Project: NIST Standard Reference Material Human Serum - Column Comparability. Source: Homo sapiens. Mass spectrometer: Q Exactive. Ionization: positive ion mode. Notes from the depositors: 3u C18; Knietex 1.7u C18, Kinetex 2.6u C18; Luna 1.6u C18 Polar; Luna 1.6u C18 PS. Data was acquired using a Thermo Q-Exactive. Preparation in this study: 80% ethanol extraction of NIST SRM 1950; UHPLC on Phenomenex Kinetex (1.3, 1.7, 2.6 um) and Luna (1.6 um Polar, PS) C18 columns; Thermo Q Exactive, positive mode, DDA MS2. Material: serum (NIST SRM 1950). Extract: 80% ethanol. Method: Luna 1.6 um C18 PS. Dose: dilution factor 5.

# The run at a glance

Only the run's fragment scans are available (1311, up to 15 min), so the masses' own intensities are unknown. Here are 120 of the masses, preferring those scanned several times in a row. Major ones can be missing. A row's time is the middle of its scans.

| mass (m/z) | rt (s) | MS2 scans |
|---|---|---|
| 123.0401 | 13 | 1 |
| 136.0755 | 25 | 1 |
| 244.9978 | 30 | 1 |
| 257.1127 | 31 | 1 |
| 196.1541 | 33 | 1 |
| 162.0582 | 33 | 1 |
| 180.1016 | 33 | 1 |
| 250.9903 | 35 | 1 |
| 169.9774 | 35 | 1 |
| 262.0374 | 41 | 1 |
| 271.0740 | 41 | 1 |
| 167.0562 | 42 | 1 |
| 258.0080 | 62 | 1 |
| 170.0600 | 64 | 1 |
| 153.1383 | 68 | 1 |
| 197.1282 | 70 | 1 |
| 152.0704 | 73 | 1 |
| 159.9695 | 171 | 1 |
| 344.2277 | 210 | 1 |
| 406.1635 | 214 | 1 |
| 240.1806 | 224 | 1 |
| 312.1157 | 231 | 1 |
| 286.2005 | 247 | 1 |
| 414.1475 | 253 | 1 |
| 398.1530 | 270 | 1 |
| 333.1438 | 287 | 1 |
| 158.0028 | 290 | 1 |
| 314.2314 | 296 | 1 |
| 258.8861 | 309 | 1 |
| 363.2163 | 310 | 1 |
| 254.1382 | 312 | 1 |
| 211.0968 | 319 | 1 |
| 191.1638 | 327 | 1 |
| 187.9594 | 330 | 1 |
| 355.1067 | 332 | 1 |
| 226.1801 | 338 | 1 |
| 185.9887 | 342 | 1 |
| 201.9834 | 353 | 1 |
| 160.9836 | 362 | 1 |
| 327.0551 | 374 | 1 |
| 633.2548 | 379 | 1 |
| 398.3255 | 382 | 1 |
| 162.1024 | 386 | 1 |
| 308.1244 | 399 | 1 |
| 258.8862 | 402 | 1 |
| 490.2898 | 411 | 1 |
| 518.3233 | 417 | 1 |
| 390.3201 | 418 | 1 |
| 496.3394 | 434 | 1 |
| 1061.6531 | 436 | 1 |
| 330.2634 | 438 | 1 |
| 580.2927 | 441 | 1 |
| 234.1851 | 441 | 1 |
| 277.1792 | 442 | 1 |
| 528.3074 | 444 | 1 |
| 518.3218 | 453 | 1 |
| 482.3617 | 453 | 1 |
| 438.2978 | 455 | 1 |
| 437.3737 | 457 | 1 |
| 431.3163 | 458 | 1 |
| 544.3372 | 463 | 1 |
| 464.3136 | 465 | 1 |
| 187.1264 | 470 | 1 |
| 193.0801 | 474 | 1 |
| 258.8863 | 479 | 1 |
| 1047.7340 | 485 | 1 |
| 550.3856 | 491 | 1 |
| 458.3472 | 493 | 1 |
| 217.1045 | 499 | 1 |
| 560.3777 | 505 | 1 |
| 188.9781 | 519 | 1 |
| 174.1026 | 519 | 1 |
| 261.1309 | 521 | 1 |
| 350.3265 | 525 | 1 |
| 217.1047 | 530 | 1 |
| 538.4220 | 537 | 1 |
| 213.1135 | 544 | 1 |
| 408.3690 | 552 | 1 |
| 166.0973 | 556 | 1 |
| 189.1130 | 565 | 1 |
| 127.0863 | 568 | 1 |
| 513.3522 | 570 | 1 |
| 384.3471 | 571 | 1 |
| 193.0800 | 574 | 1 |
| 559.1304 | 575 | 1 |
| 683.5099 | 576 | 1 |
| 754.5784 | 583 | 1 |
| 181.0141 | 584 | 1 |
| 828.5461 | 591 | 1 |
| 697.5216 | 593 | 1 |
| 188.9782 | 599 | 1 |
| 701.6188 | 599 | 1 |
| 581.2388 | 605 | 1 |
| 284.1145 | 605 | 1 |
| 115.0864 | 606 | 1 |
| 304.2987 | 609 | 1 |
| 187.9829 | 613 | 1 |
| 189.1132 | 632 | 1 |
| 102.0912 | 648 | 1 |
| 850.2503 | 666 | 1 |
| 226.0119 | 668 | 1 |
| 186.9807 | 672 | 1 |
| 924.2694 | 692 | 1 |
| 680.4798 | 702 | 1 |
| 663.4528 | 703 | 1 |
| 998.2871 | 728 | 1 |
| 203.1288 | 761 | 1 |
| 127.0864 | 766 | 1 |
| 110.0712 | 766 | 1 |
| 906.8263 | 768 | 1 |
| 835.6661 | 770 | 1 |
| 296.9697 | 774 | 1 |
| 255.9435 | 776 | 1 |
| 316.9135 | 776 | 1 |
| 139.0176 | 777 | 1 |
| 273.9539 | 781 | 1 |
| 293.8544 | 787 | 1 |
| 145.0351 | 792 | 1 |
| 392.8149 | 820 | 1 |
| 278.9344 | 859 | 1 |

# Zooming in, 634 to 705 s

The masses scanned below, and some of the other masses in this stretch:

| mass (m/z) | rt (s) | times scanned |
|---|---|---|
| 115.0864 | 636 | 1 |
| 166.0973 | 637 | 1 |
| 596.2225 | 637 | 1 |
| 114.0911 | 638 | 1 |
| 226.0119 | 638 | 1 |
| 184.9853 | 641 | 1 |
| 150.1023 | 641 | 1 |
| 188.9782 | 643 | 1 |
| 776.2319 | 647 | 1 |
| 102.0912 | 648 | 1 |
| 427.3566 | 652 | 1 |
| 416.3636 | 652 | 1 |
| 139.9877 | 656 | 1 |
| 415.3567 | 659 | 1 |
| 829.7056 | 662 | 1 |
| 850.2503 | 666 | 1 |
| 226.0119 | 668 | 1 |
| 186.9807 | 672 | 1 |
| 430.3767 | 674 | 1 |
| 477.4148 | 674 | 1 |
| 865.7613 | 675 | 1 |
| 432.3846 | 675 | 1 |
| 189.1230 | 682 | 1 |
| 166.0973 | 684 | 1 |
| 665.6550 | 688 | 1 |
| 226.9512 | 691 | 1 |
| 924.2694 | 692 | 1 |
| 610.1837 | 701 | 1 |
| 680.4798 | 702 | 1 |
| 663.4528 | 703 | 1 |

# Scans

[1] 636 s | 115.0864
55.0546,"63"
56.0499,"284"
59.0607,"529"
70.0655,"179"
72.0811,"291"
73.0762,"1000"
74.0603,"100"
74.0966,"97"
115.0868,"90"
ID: Ion C5H11N2O+, likely [M+H]+ of C5H10N2O; structure open. Confidence 0.89.
Fragment ions: m/z 55.0546 C4H7+ (CH4N2O lost) | m/z 56.0499 C3H6N+ (C2H5NO lost) | m/z 59.0607 C2H7N2+ (C3H4O lost) | m/z 70.0655 C4H8N+ (CH3NO lost) | m/z 72.0811 C4H10N+ (HNCO lost) | m/z 73.0762 C3H9N2+ (C2H2O lost) | m/z 74.0603 C3H8NO+ (C2H3N lost) | m/z 115.0868 C5H11N2O+ precursor
Structure candidates for C5H10N2O [M+H]+, most likely first: N-(1-aminopropylidene)acetamide, CCC(N)=NC(C)=O 0.12 | N-ethanimidoyl-N-methylacetamide, CC(=N)N(C)C(C)=O 0.05 | none of these 0.83

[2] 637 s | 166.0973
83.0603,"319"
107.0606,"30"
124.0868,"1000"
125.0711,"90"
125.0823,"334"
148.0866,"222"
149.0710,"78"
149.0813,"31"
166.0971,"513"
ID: Ion C8H12N3O+, likely [M+H]+ of C8H11N3O; structure open. Confidence 0.88.
Fragment ions: m/z 83.0603 C4H7N2+ (C4H5NO lost) | m/z 124.0868 C6H10N3+ (C2H2O lost) | m/z 125.0711 C6H9N2O+ (C2H3N lost) | m/z 148.0866 C8H10N3+ (H2O lost) | m/z 149.0710 C8H9N2O+ (NH3 lost) | m/z 166.0971 C8H12N3O+ precursor
Structure candidates for C8H11N3O [M+H]+, most likely first: N-(2,5-dimethylpyrimidin-4-yl)acetamide, CC(=O)Nc1nc(C)ncc1C (in silico) 0.09 | CC(=O)Nc1cnc(C)nc1C (in silico) 0.04 | CC(=O)Nc1nc(C)cnc1C (in silico) 0.04 | none of these 0.83

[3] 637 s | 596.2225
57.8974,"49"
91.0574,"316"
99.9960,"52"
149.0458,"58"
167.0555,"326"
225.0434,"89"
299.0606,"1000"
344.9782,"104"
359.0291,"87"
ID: Likely siloxane background ion. Confidence 0.95.

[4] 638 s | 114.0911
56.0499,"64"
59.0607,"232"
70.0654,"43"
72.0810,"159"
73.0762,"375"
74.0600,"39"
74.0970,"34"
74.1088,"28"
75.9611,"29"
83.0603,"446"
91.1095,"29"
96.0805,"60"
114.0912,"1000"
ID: The ion is C6H12NO+. This scan alone may not settle the call.

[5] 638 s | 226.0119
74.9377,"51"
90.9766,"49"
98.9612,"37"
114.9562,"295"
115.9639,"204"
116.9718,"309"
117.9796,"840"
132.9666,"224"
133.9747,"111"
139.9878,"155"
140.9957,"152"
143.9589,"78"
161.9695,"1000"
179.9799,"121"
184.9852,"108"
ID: Likely inorganic or metal-containing ion. Confidence 0.80.

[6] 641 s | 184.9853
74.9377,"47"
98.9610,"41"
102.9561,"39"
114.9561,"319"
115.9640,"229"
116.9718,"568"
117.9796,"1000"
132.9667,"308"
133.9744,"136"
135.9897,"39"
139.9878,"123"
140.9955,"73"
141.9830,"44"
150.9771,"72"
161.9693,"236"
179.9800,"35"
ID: Likely inorganic or metal-containing ion. Confidence 0.80.

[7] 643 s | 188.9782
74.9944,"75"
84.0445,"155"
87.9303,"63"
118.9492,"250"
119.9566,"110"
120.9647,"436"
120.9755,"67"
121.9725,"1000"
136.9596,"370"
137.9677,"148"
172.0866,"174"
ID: Likely inorganic or metal-containing ion. Confidence 0.80.

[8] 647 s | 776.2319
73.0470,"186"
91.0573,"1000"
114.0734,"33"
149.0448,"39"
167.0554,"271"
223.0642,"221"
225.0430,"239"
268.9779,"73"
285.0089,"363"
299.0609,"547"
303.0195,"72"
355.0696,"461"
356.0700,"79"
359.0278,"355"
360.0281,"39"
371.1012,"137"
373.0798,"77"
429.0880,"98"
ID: Likely siloxane background ion. Confidence 0.95.

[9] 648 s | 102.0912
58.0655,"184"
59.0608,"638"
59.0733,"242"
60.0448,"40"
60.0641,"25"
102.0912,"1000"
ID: The ion is C5H12NO+.

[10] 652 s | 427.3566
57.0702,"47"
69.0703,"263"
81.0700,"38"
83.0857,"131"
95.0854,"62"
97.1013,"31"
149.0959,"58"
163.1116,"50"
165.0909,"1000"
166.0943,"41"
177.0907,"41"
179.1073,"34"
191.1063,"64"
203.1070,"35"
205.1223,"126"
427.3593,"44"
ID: [M+H]+ of C29H46O2; a weak lead is CC(C)=CCCC(C)=CCCC(C)CCCC1(C)CCc2c(C)c(O)c(C)c(C)c2O1 or something close to it. Confidence 0.52.
Fragment ions: m/z 57.0702 C4H9+ | m/z 69.0703 C5H9+ | m/z 83.0857 C6H11+ | m/z 95.0854 C7H11+ | m/z 149.0959 C10H13O+ | m/z 163.1116 C11H15O+ | m/z 165.0909 C10H13O2+ | m/z 177.0907 C11H13O2+ | m/z 191.1063 C12H15O2+ | m/z 205.1223 C13H17O2+ | m/z 427.3593 C29H47O2+ precursor
Structure candidates for C29H46O2 [M+H]+, most likely first: CC(C)=CCCC(C)=CCCC(C)CCCC1(C)CCc2c(C)c(O)c(C)c(C)c2O1 0.36 | none of these 0.64

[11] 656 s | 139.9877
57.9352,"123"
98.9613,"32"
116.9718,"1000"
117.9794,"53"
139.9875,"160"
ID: Likely inorganic or metal-containing ion. Confidence 0.80.

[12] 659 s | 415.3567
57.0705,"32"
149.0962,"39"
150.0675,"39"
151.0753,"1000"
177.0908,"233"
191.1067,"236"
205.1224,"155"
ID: The ion is C28H47O2+. Confidence 0.99.
Fragment ions: m/z 151.0753 C9H11O2+ | m/z 177.0908 C11H13O2+ | m/z 191.1067 C12H15O2+ | m/z 205.1224 C13H17O2+

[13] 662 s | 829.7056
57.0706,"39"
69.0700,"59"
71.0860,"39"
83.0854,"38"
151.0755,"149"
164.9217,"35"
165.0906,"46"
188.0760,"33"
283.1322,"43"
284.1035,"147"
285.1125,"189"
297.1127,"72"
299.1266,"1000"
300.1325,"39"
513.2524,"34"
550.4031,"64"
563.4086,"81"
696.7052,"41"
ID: Best ion formula, uncertain: C56H93O4+. This scan alone may not settle the call. Confidence 0.69.
Fragment ions: m/z 69.0700 C5H9+ | m/z 151.0755 C9H11O2+ | m/z 165.0906 C10H13O2+ | m/z 283.1322 C18H19O3+ | m/z 284.1035 C17H16O4+• | m/z 285.1125 C17H17O4+ | m/z 297.1127 C18H17O4+ | m/z 299.1266 C18H19O4+ | m/z 563.4086 C37H55O4+

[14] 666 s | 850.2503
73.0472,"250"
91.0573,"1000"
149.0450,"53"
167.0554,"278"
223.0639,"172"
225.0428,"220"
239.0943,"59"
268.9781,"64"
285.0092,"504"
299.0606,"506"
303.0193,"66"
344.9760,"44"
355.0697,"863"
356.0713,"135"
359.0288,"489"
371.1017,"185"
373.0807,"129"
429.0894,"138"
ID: Likely siloxane background ion. Confidence 0.95.

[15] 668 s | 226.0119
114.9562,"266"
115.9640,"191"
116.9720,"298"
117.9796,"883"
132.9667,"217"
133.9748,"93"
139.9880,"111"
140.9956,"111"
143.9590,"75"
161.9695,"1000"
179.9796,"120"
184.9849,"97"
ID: Likely inorganic or metal-containing ion. Confidence 0.80.

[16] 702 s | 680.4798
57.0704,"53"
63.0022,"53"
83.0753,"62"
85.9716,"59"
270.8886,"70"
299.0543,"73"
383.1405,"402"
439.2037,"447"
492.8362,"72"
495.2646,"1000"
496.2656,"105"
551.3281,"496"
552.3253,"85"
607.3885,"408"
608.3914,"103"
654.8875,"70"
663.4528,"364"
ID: [M+NH4]+ of C42H63O4P, probably Tris(2,4-di-tert-butylphenyl)phosphate, CC(C)(C)c1ccc(OP(=O)(Oc2ccc(C(C)(C)C)cc2C(C)(C)C)Oc2ccc(C(C)(C)C)cc2C(C)(C)C)c(C(C)(C)C)c1. Confidence 0.84. Likely class: Organic phosphoric acids and derivatives.
Fragment ions: m/z 57.0704 C4H9+ (piece *C(C)(C)C) | m/z 383.1405 C22H24O4P+ | m/z 439.2037 C26H32O4P+ | m/z 495.2646 C30H40O4P+ | m/z 551.3281 C34H48O4P+ | m/z 552.3253 C33H47NO4P+ | m/z 607.3885 C38H56O4P+ (C4H11N lost) | m/z 663.4528 C42H64O4P+ (NH3 lost)
Structure candidates for C42H63O4P [M+NH4]+, most likely first: Tris(2,4-di-tert-butylphenyl)phosphate, CC(C)(C)c1ccc(OP(=O)(Oc2ccc(C(C)(C)C)cc2C(C)(C)C)Oc2ccc(C(C)(C)C)cc2C(C)(C)C)c(C(C)(C)C)c1 0.84 | none of these 0.16

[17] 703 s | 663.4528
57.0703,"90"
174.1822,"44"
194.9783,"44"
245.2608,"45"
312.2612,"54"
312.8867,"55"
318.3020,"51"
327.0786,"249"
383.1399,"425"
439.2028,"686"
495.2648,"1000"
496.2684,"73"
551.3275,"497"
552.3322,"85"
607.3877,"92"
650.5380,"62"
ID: Comes out with scan 16, and together they fit one molecule, C42H63O4P, as [M+NH4]+ there and [M+H]+ here. So this ion is probably C42H64O4P+.
Fragment ions: m/z 57.0703 C4H9+ | m/z 327.0786 C18H16O4P+ | m/z 383.1399 C22H24O4P+ | m/z 439.2028 C26H32O4P+ | m/z 495.2648 C30H40O4P+ | m/z 551.3275 C34H48O4P+

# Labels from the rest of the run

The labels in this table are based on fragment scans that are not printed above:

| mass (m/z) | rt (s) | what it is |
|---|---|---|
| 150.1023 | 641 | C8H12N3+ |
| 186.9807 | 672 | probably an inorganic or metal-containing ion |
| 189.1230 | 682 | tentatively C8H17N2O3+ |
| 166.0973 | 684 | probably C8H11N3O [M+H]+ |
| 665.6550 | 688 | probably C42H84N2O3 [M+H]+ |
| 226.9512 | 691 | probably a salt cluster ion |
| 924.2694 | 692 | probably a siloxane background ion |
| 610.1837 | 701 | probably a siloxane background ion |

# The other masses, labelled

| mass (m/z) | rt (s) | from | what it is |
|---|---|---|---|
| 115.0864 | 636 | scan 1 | probably C5H10N2O [M+H]+ |
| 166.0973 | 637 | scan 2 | probably C8H11N3O [M+H]+ |
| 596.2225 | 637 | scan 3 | probably a siloxane background ion |
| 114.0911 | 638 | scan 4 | probably C6H12NO+ |
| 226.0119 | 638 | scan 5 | probably an inorganic or metal-containing ion |
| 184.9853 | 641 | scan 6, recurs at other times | probably an inorganic or metal-containing ion (perhaps background, or a peak's tail) |
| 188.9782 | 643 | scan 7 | probably an inorganic or metal-containing ion |
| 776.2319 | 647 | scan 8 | probably a siloxane background ion |
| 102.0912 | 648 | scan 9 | probably C5H12NO+ |
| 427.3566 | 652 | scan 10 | tentatively CC(C)=CCCC(C)=CCCC(C)CCCC1(C)CCc2c(C)c(O)c(C)c(C)c2O1 or an isomer, C29H46O2 [M+H]+ |
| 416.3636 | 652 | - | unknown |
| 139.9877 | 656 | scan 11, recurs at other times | probably an inorganic or metal-containing ion (perhaps background, or a peak's tail) |
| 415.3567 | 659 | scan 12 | C28H47O2+ |
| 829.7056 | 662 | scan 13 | tentatively C56H93O4+ |
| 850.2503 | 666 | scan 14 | probably a siloxane background ion |
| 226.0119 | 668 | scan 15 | probably an inorganic or metal-containing ion |
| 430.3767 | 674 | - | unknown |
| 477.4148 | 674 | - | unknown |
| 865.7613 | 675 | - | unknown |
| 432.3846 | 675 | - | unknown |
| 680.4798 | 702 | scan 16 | likely Tris(2,4-di-tert-butylphenyl)phosphate, C42H63O4P [M+NH4]+, usually a lab contaminant |
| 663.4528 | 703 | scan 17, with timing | probably [M+H]+ of the molecule that gives 680.4798 (likely Tris(2,4-di-tert-butylphenyl)phosphate), usually a lab contaminant |

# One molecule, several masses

- At 702 s, 2 masses probably come from one molecule, likely Tris(2,4-di-tert-butylphenyl)phosphate (C42H63O4P), usually a lab contaminant: 680.4798 [M+NH4]+ and 663.4528 [M+H]+.